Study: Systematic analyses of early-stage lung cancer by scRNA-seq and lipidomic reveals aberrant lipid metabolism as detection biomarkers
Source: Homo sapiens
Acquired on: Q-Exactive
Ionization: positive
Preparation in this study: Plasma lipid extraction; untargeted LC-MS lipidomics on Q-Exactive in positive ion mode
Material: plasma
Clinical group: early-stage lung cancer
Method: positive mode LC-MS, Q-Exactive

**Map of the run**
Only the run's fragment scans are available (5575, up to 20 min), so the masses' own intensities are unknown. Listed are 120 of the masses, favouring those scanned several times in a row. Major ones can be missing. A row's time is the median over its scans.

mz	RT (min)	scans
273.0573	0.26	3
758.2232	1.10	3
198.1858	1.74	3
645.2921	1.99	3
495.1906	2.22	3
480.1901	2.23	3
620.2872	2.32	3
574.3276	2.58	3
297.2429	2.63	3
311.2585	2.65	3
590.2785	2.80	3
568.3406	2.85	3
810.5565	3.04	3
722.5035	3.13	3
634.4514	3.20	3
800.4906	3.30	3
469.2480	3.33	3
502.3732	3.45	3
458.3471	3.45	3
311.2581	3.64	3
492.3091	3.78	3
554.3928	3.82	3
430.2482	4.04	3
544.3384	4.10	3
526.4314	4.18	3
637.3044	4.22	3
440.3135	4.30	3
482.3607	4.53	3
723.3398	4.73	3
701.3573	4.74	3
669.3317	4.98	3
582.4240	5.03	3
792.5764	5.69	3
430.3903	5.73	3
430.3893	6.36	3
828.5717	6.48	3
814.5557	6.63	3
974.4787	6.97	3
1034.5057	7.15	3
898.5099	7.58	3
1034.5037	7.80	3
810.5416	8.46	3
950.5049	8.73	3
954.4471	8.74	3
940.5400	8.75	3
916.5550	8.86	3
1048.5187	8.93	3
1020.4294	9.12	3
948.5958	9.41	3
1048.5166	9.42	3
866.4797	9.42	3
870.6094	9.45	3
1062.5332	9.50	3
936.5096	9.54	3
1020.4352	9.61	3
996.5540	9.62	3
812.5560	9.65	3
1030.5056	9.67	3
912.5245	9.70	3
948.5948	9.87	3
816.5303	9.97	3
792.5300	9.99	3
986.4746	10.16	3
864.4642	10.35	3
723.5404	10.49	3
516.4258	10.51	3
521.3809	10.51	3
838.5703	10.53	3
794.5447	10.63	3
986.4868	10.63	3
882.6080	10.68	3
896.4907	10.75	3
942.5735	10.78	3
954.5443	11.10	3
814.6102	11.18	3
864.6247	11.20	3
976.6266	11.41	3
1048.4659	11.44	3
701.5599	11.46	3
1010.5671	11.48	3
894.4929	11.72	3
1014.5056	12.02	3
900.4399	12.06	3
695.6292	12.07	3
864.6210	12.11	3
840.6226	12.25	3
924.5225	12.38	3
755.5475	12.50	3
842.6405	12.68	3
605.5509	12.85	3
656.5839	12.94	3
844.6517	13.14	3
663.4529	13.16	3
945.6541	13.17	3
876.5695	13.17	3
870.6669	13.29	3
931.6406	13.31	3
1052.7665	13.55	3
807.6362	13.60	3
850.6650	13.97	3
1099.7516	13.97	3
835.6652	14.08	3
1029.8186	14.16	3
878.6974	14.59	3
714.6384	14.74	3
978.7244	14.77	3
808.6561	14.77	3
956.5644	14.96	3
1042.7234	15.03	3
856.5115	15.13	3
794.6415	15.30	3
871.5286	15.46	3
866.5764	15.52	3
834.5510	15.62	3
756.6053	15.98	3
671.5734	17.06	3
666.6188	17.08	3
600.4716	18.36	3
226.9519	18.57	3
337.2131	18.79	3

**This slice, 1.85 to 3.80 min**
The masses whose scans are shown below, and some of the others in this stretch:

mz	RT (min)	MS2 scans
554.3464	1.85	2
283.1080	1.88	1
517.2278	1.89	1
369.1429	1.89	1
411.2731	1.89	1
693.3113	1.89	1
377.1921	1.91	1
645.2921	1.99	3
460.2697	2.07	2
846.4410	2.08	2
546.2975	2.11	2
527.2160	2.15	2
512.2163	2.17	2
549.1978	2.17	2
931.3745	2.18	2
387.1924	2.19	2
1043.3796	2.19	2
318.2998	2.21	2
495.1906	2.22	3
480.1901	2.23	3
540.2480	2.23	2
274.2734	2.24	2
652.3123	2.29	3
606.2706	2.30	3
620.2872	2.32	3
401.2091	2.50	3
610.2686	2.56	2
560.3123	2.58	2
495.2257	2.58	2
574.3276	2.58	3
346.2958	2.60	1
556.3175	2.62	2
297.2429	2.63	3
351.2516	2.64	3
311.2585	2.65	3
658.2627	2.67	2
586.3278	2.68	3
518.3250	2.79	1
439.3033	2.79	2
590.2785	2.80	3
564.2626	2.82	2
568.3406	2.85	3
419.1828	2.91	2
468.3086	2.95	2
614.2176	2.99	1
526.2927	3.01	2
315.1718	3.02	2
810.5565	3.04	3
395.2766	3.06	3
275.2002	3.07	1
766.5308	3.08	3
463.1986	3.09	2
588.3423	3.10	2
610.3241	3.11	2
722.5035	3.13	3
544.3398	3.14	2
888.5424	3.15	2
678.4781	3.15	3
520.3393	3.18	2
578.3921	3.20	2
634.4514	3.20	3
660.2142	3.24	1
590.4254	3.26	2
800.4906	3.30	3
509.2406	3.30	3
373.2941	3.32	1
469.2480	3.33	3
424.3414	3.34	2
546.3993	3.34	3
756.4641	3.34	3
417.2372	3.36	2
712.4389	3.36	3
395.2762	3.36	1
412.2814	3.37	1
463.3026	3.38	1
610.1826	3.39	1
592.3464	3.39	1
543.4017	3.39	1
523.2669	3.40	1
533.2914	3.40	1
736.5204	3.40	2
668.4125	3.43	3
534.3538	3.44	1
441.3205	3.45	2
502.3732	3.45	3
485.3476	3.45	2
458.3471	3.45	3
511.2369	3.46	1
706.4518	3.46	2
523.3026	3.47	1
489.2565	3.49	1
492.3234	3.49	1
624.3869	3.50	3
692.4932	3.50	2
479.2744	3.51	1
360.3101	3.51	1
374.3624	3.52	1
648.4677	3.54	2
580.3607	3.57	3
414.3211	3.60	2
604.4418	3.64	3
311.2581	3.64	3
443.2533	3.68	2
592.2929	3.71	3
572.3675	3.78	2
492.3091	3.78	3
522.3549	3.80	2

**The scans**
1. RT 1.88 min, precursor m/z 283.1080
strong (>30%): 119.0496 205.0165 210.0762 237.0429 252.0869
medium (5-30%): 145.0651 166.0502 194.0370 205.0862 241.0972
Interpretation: C16H15N2O3+; most likely C16H14N2O3 as [M+H]+. No structure assigned. A better scan would help confirm this.
Assigned peaks: 119.0496 C8H7O+ (C8H8N2O2 lost); 145.0651 C10H9O+ (C6H6N2O2 lost); 166.0502 C8H8NO3+ (C8H7N lost); 205.0862 C12H13O3+ (C4H2N2 lost); 241.0972 C14H13N2O2+ (C2H2O lost)

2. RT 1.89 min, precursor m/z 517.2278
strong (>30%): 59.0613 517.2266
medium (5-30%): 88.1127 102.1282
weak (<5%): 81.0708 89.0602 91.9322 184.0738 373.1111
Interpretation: By mass alone: 102.1282 C6H16N+, 88.1127 C5H14N+, 59.0613 C2H7N2+.

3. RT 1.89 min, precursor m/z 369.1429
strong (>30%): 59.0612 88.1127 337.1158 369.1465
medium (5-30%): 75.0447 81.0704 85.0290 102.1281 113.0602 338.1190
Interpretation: C18H22N2NaO5+; most likely C18H22N2O5 as [M+Na]+. No structure assigned. Another ion of the same compound would help confirm this.
Assigned peaks: 59.0612 C2H7N2+; 75.0447 C3H7O2+; 81.0704 C6H9+; 85.0290 C4H5O2+; 88.1127 C5H14N+; 102.1281 C6H16N+; 113.0602 C6H9O2+; 337.1158 C17H18N2NaO4+ (CH4O lost); 369.1465 C18H22N2NaO5+ precursor

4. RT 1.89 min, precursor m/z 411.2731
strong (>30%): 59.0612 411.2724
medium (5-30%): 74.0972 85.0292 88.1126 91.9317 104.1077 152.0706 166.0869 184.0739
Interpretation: Tentative composition C22H36N4NaO2+. Another ion of the same compound would help confirm this.
Assigned peaks: 59.0612 C2H7N2+; 74.0972 C4H12N+; 85.0292 C4H5O2+; 88.1126 C5H14N+; 104.1077 C5H14NO+; 152.0706 C8H10NO2+; 166.0869 C9H12NO2+; 411.2724 C22H36N4NaO2+ precursor

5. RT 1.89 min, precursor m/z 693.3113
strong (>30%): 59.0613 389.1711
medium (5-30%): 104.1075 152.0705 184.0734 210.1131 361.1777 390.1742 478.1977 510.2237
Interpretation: By mass alone: 104.1075 C5H14NO+, 59.0613 C2H7N2+.

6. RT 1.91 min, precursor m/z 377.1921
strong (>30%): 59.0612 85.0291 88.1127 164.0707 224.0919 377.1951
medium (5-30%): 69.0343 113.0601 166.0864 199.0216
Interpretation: Tentative composition C16H29N2O8+. The call may need more than this one scan.
Assigned peaks: 59.0612 C2H7N2+; 69.0343 C4H5O+; 85.0291 C4H5O2+; 88.1127 C5H14N+; 113.0601 C6H9O2+; 164.0707 C9H10NO2+; 166.0864 C9H12NO2+; 199.0216 C3H7N2O8+ (C13H22 lost); 377.1951 C16H29N2O8+ precursor

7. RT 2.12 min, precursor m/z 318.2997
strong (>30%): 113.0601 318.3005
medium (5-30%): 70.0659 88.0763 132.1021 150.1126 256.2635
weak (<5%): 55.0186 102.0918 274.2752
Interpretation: The ion is C18H40NO3+. A better scan would help confirm this.
Assigned peaks: 55.0186 C3H3O+; 70.0659 C4H8N+; 88.0763 C4H10NO+; 102.0918 C5H12NO+; 113.0601 C6H9O2+; 132.1021 C6H14NO2+ (C12H26O lost); 150.1126 C6H16NO3+ (C12H24 lost); 256.2635 C16H34NO+ (C2H6O2 lost); 274.2752 C16H36NO2+ (C2H4O lost); 318.3005 C18H40NO3+ precursor

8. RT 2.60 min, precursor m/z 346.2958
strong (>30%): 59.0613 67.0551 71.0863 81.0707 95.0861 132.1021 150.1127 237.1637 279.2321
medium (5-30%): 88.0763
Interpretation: The ion is C19H40NO4+. Class: Fatty Acyls.
Assigned peaks: 67.0551 C5H7+; 71.0863 C5H11+; 81.0707 C6H9+; 95.0861 C7H11+; 150.1127 C6H16NO3+ (C13H24O lost); 279.2321 C18H31O2+

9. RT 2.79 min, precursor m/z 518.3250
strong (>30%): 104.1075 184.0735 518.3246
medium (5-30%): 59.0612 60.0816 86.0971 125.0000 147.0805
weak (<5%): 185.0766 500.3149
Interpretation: Tentative composition C26H49NO7P+. Class: Glycerophospholipids.
Assigned peaks: 60.0816 C3H10N+; 86.0971 C5H12N+; 104.1075 C5H14NO+; 125.0000 C2H6O4P+; 147.0805 C10H11O+; 518.3246 C26H49NO7P+ precursor

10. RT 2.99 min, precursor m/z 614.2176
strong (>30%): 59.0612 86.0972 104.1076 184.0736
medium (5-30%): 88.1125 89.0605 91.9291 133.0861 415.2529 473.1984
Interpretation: Mass differences fit C2H8NO4P to 473.1984. By mass alone: 104.1076 C5H14NO+, 89.0605 C4H9O2+, 88.1125 C5H14N+, 86.0972 C5H12N+, 59.0612 C2H7N2+.

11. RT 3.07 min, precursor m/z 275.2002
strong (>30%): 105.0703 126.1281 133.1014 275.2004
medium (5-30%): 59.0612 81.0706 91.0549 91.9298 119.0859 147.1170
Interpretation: The ion is C18H27O2+. May be an in-source fragment.
Assigned peaks: 81.0706 C6H9+ (C12H18O2 lost); 91.0549 C7H7+ (C11H20O2 lost); 105.0703 C8H9+ (C10H18O2 lost); 119.0859 C9H11+ (C9H16O2 lost); 133.1014 C10H13+ (C8H14O2 lost); 147.1170 C11H15+ (C7H12O2 lost); 275.2004 C18H27O2+ precursor

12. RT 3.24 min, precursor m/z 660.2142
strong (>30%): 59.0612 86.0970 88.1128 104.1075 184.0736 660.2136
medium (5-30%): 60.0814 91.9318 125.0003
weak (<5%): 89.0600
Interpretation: By mass alone: 104.1075 C5H14NO+, 88.1128 C5H14N+, 86.0970 C5H12N+, 60.0814 C3H10N+, 59.0612 C2H7N2+.

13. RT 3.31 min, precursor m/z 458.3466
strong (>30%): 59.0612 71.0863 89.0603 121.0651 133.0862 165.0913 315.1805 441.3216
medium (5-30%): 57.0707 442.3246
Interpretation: The ion is C25H48NO6+. Class: Benzene and substituted derivatives.
Assigned peaks: 57.0707 C4H9+; 71.0863 C5H11+; 121.0651 C8H9O+; 165.0913 C10H13O2+; 315.1805 C16H27O6+ (C9H21N lost); 441.3216 C25H45O6+ (NH3 lost)

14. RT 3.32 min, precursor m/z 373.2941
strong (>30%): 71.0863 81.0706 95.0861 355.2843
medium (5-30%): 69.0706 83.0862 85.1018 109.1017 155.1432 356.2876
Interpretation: [M+H]+ of MG 18:1;O, C21H40O5.
Assigned peaks: 69.0706 C5H9+; 71.0863 C5H11+; 81.0706 C6H9+; 83.0862 C6H11+; 85.1018 C6H13+; 95.0861 C7H11+; 109.1017 C8H13+; 155.1432 C10H19O+; 355.2843 C21H39O4+ (H2O lost)

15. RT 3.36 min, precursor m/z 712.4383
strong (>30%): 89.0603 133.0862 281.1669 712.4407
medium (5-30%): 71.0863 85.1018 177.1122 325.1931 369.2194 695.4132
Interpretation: Tentative formulas, best first: C34H67NO12P+, score 0.40. Mass differences fit NH3 to 695.4132. By mass alone: 89.0603 C4H9O2+, 85.1018 C6H13+, 71.0863 C5H11+.

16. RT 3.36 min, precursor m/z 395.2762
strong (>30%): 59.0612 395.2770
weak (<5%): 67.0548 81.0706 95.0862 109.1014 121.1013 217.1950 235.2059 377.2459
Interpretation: Appears at about the same time as scan 14, and together they fit one molecule, C21H40O5, as [M+H]+ there and [M+Na]+ here. The ion is then C21H40NaO5+.

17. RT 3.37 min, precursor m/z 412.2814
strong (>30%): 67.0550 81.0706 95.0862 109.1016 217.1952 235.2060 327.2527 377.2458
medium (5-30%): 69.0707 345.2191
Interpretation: Tentative formulas, best first: C21H38N3O5+, score 0.68. If right, neutral C21H37N3O5, [M+H]+. Assuming C21H38N3O5+: fragment formulas: 377.2458 C21H33N2O4+, 345.2191 C20H29N2O3+, 235.2060 C16H27O+, 217.1952 C16H25+, 109.1016 C8H13+, 95.0862 C7H11+, 81.0706 C6H9+, 69.0707 C5H9+, 67.0550 C5H7+. Mass differences fit H2O + NH3 to 377.2458.

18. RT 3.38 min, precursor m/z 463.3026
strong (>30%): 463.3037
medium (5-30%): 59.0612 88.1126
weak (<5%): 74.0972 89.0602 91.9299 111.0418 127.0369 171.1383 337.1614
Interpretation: The ion is C25H44NaO6+. Another ion of the same compound would help confirm this.

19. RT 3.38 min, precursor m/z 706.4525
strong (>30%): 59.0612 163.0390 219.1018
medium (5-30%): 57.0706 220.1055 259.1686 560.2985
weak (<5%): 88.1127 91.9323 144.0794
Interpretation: By mass alone: 59.0612 C2H7N2+, 57.0706 C4H9+.

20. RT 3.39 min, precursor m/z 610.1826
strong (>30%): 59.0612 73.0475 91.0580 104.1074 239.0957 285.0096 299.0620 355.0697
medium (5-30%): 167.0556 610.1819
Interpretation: Likely siloxane background ion.

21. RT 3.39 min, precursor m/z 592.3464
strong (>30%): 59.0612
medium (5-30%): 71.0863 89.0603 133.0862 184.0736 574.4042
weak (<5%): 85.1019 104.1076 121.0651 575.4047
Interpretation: By mass alone: 89.0603 C4H9O2+, 71.0863 C5H11+, 59.0612 C2H7N2+.

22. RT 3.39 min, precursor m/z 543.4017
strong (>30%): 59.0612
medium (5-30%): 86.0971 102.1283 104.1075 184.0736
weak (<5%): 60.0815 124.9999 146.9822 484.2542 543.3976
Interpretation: The ion is C29H55N2O7+. Another ion of the same compound would help confirm this.
Assigned peaks: 59.0612 C2H7N2+; 86.0971 C5H12N+; 102.1283 C6H16N+; 104.1075 C5H14NO+; 543.3976 C29H55N2O7+ precursor

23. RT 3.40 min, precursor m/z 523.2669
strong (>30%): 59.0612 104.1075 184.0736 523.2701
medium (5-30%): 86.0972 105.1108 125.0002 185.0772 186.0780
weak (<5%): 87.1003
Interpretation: By mass alone: 104.1075 C5H14NO+, 86.0972 C5H12N+, 59.0612 C2H7N2+.

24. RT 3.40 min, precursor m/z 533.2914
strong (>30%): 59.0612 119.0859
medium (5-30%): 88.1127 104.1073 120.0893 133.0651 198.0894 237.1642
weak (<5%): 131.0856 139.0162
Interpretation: By mass alone: 119.0859 C9H11+, 104.1073 C5H14NO+, 88.1127 C5H14N+, 59.0612 C2H7N2+.

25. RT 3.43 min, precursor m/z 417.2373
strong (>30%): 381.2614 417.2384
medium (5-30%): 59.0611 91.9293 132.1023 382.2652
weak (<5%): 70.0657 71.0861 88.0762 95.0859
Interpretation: Mass differences fit HCl to 381.2614. By mass alone: 59.0611 C2H7N2+.

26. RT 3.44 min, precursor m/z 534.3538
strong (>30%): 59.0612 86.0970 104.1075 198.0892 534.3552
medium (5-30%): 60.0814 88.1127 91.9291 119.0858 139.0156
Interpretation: Tentative composition C27H53NO7P+. Class: Glycerophospholipids.
Assigned peaks: 60.0814 C3H10N+; 86.0970 C5H12N+; 88.1127 C5H14N+; 104.1075 C5H14NO+; 119.0858 C9H11+; 139.0156 C3H8O4P+; 198.0892 C6H17NO4P+; 534.3552 C27H53NO7P+ precursor

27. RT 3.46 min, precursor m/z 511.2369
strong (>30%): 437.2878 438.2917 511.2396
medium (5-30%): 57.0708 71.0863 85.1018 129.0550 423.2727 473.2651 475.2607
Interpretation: Mass differences fit HCl to 475.2607. By mass alone: 85.1018 C6H13+, 71.0863 C5H11+, 57.0708 C4H9+.

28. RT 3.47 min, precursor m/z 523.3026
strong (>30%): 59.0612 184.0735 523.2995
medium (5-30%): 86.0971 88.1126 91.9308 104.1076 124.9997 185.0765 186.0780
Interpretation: By mass alone: 104.1076 C5H14NO+, 88.1126 C5H14N+, 86.0971 C5H12N+, 59.0612 C2H7N2+.

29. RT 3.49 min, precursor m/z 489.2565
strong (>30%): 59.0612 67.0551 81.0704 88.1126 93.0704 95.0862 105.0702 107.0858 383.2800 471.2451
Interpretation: Tentative formulas, best first: C21H37N4O9+, score 0.17; C24H38N2NaO7+, score 0.08. By mass alone: 107.0858 C8H11+, 105.0702 C8H9+, 95.0862 C7H11+, 93.0704 C7H9+, 88.1126 C5H14N+, 81.0704 C6H9+, 67.0551 C5H7+, 59.0612 C2H7N2+.

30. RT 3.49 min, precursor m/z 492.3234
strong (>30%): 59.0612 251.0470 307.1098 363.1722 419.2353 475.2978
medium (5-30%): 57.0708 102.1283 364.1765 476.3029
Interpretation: [M+NH4]+ of C28H43O4P; best candidate, uncertain: bis(2,4-ditert-butylphenyl) hydrogen phosphate, CC(C)(C)c1ccc(OP(=O)(O)Oc2ccc(C(C)(C)C)cc2C(C)(C)C)c(C(C)(C)C)c1. Class: Organic phosphoric acids and derivatives.
Assigned peaks: 57.0708 C4H9+; 251.0470 C12H12O4P+; 307.1098 C16H20O4P+ (C12H27N lost); 363.1722 C20H28O4P+ (C8H19N lost); 419.2353 C24H36O4P+ (C4H11N lost); 475.2978 C28H44O4P+ (NH3 lost)
Structure candidates for C28H43O4P [M+NH4]+, most likely first: bis(2,4-ditert-butylphenyl) hydrogen phosphate, CC(C)(C)c1ccc(OP(=O)(O)Oc2ccc(C(C)(C)C)cc2C(C)(C)C)c(C(C)(C)C)c1 (62%); bis(2,6-ditert-butylphenyl) hydrogen phosphate, CC(C)(C)c1cccc(C(C)(C)C)c1OP(=O)(O)Oc1c(C(C)(C)C)cccc1C(C)(C)C (4%); bis(3,5-ditert-butylphenyl) hydrogen phosphate, CC(C)(C)c1cc(OP(=O)(O)Oc2cc(C(C)(C)C)cc(C(C)(C)C)c2)cc(C(C)(C)C)c1 (3%); none of these (31%)

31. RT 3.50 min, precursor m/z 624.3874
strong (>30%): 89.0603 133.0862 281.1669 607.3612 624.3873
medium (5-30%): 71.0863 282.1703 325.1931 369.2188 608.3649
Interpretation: Tentative formulas, best first: C30H59NO10P+, score 0.54; C32H54N3O9+, score 0.20. Assuming C30H59NO10P+: fragment formulas: 607.3612 C30H56O10P+, 325.1931 C18H30O3P+, 133.0862 C6H13O3+, 89.0603 C4H9O2+, 71.0863 C5H11+. Mass differences fit NH3 to 607.3612.

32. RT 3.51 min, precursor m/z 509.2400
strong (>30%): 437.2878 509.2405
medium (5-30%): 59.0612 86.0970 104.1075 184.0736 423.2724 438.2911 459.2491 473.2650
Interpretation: Mass differences fit HCl to 473.2650. By mass alone: 104.1075 C5H14NO+, 86.0970 C5H12N+, 59.0612 C2H7N2+.

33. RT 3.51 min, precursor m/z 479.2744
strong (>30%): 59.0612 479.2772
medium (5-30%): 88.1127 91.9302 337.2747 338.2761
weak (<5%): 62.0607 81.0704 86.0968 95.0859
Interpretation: Tentative formulas, best first: C25H39N2O7+, score 0.18. By mass alone: 95.0859 C7H11+, 88.1127 C5H14N+, 86.0968 C5H12N+, 81.0704 C6H9+, 62.0607 C2H8NO+, 59.0612 C2H7N2+.

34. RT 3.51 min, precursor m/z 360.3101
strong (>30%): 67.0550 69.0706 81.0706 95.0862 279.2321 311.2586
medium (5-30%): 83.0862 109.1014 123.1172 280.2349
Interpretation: Tentative composition C20H42NO4+.
Assigned peaks: 67.0550 C5H7+; 69.0706 C5H9+; 81.0706 C6H9+; 83.0862 C6H11+; 95.0862 C7H11+; 109.1014 C8H13+; 123.1172 C9H15+; 279.2321 C18H31O2+; 311.2586 C19H35O3+

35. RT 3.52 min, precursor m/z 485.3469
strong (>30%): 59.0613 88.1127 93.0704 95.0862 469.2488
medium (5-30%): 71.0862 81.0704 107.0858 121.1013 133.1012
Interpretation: The ion is C27H49O7+. A better scan would help confirm this.
Assigned peaks: 71.0862 C5H11+; 81.0704 C6H9+; 93.0704 C7H9+; 95.0862 C7H11+; 107.0858 C8H11+; 121.1013 C9H13+; 133.1012 C10H13+

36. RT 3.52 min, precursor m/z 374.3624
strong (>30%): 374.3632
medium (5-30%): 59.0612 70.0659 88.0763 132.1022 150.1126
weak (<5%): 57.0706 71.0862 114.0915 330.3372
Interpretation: Tentatively hexadecyl-tris(2-hydroxyethyl)azanium, CCCCCCCCCCCCCCCC[N+](CCO)(CCO)CCO or a related isomer (C22H48NO3, [M]+). Class: Organonitrogen compounds.
Assigned peaks: 57.0706 C4H9+; 70.0659 C4H8N+; 71.0862 C5H11+; 88.0763 C4H10NO+; 114.0915 C6H12NO+; 132.1022 C6H14NO2+; 150.1126 C6H16NO3+; 330.3372 C20H44NO2+ (C2H4O lost); 374.3632 C22H48NO3+ precursor

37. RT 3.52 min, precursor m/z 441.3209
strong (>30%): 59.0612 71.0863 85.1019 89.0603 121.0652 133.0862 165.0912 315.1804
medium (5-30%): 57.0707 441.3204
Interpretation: Tentatively CCCCCCC(C)(C)c1ccc(OCCOCCOCCOCCOCCO)cc1 or a related isomer (C25H44O6, [M+H]+). Class: Benzene and substituted derivatives.
Assigned peaks: 57.0707 C4H9+; 71.0863 C5H11+; 85.1019 C6H13+; 121.0652 C8H9O+; 165.0912 C10H13O2+; 315.1804 C16H27O6+ (C9H18 lost); 441.3204 C25H45O6+ precursor
Structure candidates for C25H44O6 [M+H]+, most likely first: CCCCCCC(C)(C)c1ccc(OCCOCCOCCOCCOCCO)cc1 (19%); CCCCCCCCCc1ccc(OCCOCCOCCOCCOCCO)cc1 (13%); none of these (68%)

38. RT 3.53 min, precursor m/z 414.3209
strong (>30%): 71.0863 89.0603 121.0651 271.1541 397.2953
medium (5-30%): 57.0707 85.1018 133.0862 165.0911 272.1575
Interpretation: C23H44NO5+; most likely C23H40O5 as [M+NH4]+. No structure assigned.
Assigned peaks: 57.0707 C4H9+; 71.0863 C5H11+; 85.1018 C6H13+; 121.0651 C8H9O+; 165.0911 C10H13O2+; 271.1541 C14H23O5+ (C9H21N lost); 397.2953 C23H41O5+ (NH3 lost)

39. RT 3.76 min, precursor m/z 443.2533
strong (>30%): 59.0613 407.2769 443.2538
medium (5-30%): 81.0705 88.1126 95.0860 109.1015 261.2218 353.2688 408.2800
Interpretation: Mass differences fit HCl to 407.2769. By mass alone: 109.1015 C8H13+, 95.0860 C7H11+, 88.1126 C5H14N+, 81.0705 C6H9+, 59.0613 C2H7N2+.

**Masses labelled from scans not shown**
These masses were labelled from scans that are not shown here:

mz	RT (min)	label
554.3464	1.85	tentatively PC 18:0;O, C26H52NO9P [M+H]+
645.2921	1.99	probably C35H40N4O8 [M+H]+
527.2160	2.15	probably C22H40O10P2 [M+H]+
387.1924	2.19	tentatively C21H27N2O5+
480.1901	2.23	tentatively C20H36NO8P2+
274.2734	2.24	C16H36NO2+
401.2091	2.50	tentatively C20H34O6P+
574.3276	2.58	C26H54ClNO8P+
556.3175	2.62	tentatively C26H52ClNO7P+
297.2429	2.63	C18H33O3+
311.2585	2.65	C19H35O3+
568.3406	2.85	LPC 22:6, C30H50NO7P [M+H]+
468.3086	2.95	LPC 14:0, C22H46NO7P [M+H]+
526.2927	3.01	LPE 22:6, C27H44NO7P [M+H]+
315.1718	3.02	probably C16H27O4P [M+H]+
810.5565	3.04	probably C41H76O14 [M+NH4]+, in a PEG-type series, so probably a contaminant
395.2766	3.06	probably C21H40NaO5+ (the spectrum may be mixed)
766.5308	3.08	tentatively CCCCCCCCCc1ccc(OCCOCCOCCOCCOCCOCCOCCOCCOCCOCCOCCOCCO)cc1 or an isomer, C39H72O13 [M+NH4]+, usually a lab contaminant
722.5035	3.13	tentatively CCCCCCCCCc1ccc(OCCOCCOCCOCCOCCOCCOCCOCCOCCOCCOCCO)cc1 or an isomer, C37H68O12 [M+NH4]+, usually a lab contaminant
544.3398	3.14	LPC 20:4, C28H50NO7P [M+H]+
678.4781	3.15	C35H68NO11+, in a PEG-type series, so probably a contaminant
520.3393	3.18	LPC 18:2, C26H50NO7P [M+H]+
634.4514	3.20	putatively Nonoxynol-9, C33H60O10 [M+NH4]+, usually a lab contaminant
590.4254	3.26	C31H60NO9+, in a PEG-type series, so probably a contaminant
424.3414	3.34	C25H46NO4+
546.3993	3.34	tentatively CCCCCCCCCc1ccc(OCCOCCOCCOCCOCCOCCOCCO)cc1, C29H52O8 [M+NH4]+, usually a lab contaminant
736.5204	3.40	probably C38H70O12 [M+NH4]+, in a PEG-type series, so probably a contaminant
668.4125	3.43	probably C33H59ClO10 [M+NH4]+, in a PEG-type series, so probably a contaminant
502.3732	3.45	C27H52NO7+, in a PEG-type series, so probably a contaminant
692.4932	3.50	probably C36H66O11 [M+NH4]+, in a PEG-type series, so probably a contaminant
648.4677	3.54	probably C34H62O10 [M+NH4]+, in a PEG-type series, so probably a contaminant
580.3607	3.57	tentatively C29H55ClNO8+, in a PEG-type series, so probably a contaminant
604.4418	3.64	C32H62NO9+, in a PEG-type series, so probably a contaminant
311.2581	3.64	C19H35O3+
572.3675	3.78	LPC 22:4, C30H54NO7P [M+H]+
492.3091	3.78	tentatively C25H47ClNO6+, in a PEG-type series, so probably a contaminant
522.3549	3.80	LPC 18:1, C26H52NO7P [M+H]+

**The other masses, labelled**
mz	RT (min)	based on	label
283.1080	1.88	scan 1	probably C16H14N2O3 [M+H]+
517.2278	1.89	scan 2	unknown
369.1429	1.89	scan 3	probably C18H22N2O5 [M+Na]+
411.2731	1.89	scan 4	tentatively C22H36N4NaO2+
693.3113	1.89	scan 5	unknown
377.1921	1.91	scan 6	tentatively C16H29N2O8+
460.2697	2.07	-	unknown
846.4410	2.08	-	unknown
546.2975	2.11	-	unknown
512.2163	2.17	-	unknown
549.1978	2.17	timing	probably [M+Na]+ of the molecule that gives 527.2160 (C22H40O10P2)
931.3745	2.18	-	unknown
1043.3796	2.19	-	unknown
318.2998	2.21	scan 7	probably C18H40NO3+
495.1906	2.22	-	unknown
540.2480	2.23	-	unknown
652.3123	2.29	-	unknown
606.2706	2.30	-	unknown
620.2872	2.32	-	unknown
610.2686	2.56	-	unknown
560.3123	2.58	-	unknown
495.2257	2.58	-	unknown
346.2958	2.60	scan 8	C19H40NO4+
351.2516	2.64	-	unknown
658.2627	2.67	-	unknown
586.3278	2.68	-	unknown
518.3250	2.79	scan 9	tentatively C26H49NO7P+
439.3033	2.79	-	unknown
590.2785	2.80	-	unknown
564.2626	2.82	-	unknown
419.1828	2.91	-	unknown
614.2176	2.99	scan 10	unknown
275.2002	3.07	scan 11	C18H27O2+
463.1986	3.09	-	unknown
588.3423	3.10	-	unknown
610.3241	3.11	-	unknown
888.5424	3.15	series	likely a PEG-type polymer or detergent, one of a series 44.026 Da apart in neutral mass
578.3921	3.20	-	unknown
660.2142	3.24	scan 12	unknown
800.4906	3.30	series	likely a PEG-type polymer or detergent, one of a series 44.026 Da apart in neutral mass
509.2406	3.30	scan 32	unknown
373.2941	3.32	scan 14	MG 18:1;O, C21H40O5 [M+H]+
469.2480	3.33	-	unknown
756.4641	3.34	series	likely a PEG-type polymer or detergent, one of a series 44.026 Da apart in neutral mass
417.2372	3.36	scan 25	unknown
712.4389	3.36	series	likely a PEG-type polymer or detergent, one of a series 44.026 Da apart in neutral mass
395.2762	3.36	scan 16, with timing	probably [M+Na]+ of the molecule that gives 373.2941 (MG 18:1;O)
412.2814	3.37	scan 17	unknown
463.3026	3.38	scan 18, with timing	probably [M+Na]+ of the molecule that gives 441.3205 (tentatively CCCCCCC(C)(C)c1ccc(OCCOCCOCCOCCOCCO)cc1 or an isomer), usually a lab contaminant
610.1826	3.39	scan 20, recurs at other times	probably a siloxane background ion (perhaps background, or a peak's tail)
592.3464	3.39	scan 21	unknown
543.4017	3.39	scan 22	probably C29H55N2O7+
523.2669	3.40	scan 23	unknown
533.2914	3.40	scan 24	unknown
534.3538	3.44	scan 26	tentatively C27H53NO7P+
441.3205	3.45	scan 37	tentatively CCCCCCC(C)(C)c1ccc(OCCOCCOCCOCCOCCO)cc1 or an isomer, C25H44O6 [M+H]+, usually a lab contaminant
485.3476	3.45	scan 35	probably C27H49O7+
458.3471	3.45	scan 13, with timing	probably [M+NH4]+ of the molecule that gives 441.3205 (tentatively CCCCCCC(C)(C)c1ccc(OCCOCCOCCOCCOCCO)cc1 or an isomer), usually a lab contaminant
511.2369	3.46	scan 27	unknown
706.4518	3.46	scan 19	unknown
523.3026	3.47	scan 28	unknown
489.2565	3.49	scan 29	unknown
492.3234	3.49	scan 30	tentatively bis(2,4-ditert-butylphenyl) hydrogen phosphate, C28H43O4P [M+NH4]+, usually a lab contaminant
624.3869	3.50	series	likely a PEG-type polymer or detergent, one of a series 44.026 Da apart in neutral mass
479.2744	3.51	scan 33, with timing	probably [M+K]+ of the molecule that gives 441.3205 (tentatively CCCCCCC(C)(C)c1ccc(OCCOCCOCCOCCOCCO)cc1 or an isomer), usually a lab contaminant
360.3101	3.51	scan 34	tentatively C20H42NO4+
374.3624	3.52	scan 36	tentatively hexadecyl-tris(2-hydroxyethyl)azanium or an isomer, C22H48NO3 [M]+, usually a lab contaminant
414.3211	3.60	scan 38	probably C23H40O5 [M+NH4]+, in a PEG-type series, so probably a contaminant
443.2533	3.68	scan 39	unknown
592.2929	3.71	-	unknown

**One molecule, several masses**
- At 2.15 min, 2 masses probably come from one molecule, C22H40O10P2: 527.2160 [M+H]+ and 549.1978 [M+Na]+.
- At 3.32 min, 2 masses probably come from one molecule, MG 18:1;O (C21H40O5): 373.2941 [M+H]+ and 395.2762 [M+Na]+.
- At 3.45 min, 4 masses probably come from one molecule, tentatively CCCCCCC(C)(C)c1ccc(OCCOCCOCCOCCOCCO)cc1 or an isomer (C25H44O6), usually a lab contaminant: 441.3205 [M+H]+, 463.3026 [M+Na]+, 458.3471 [M+NH4]+ and 479.2744 [M+K]+.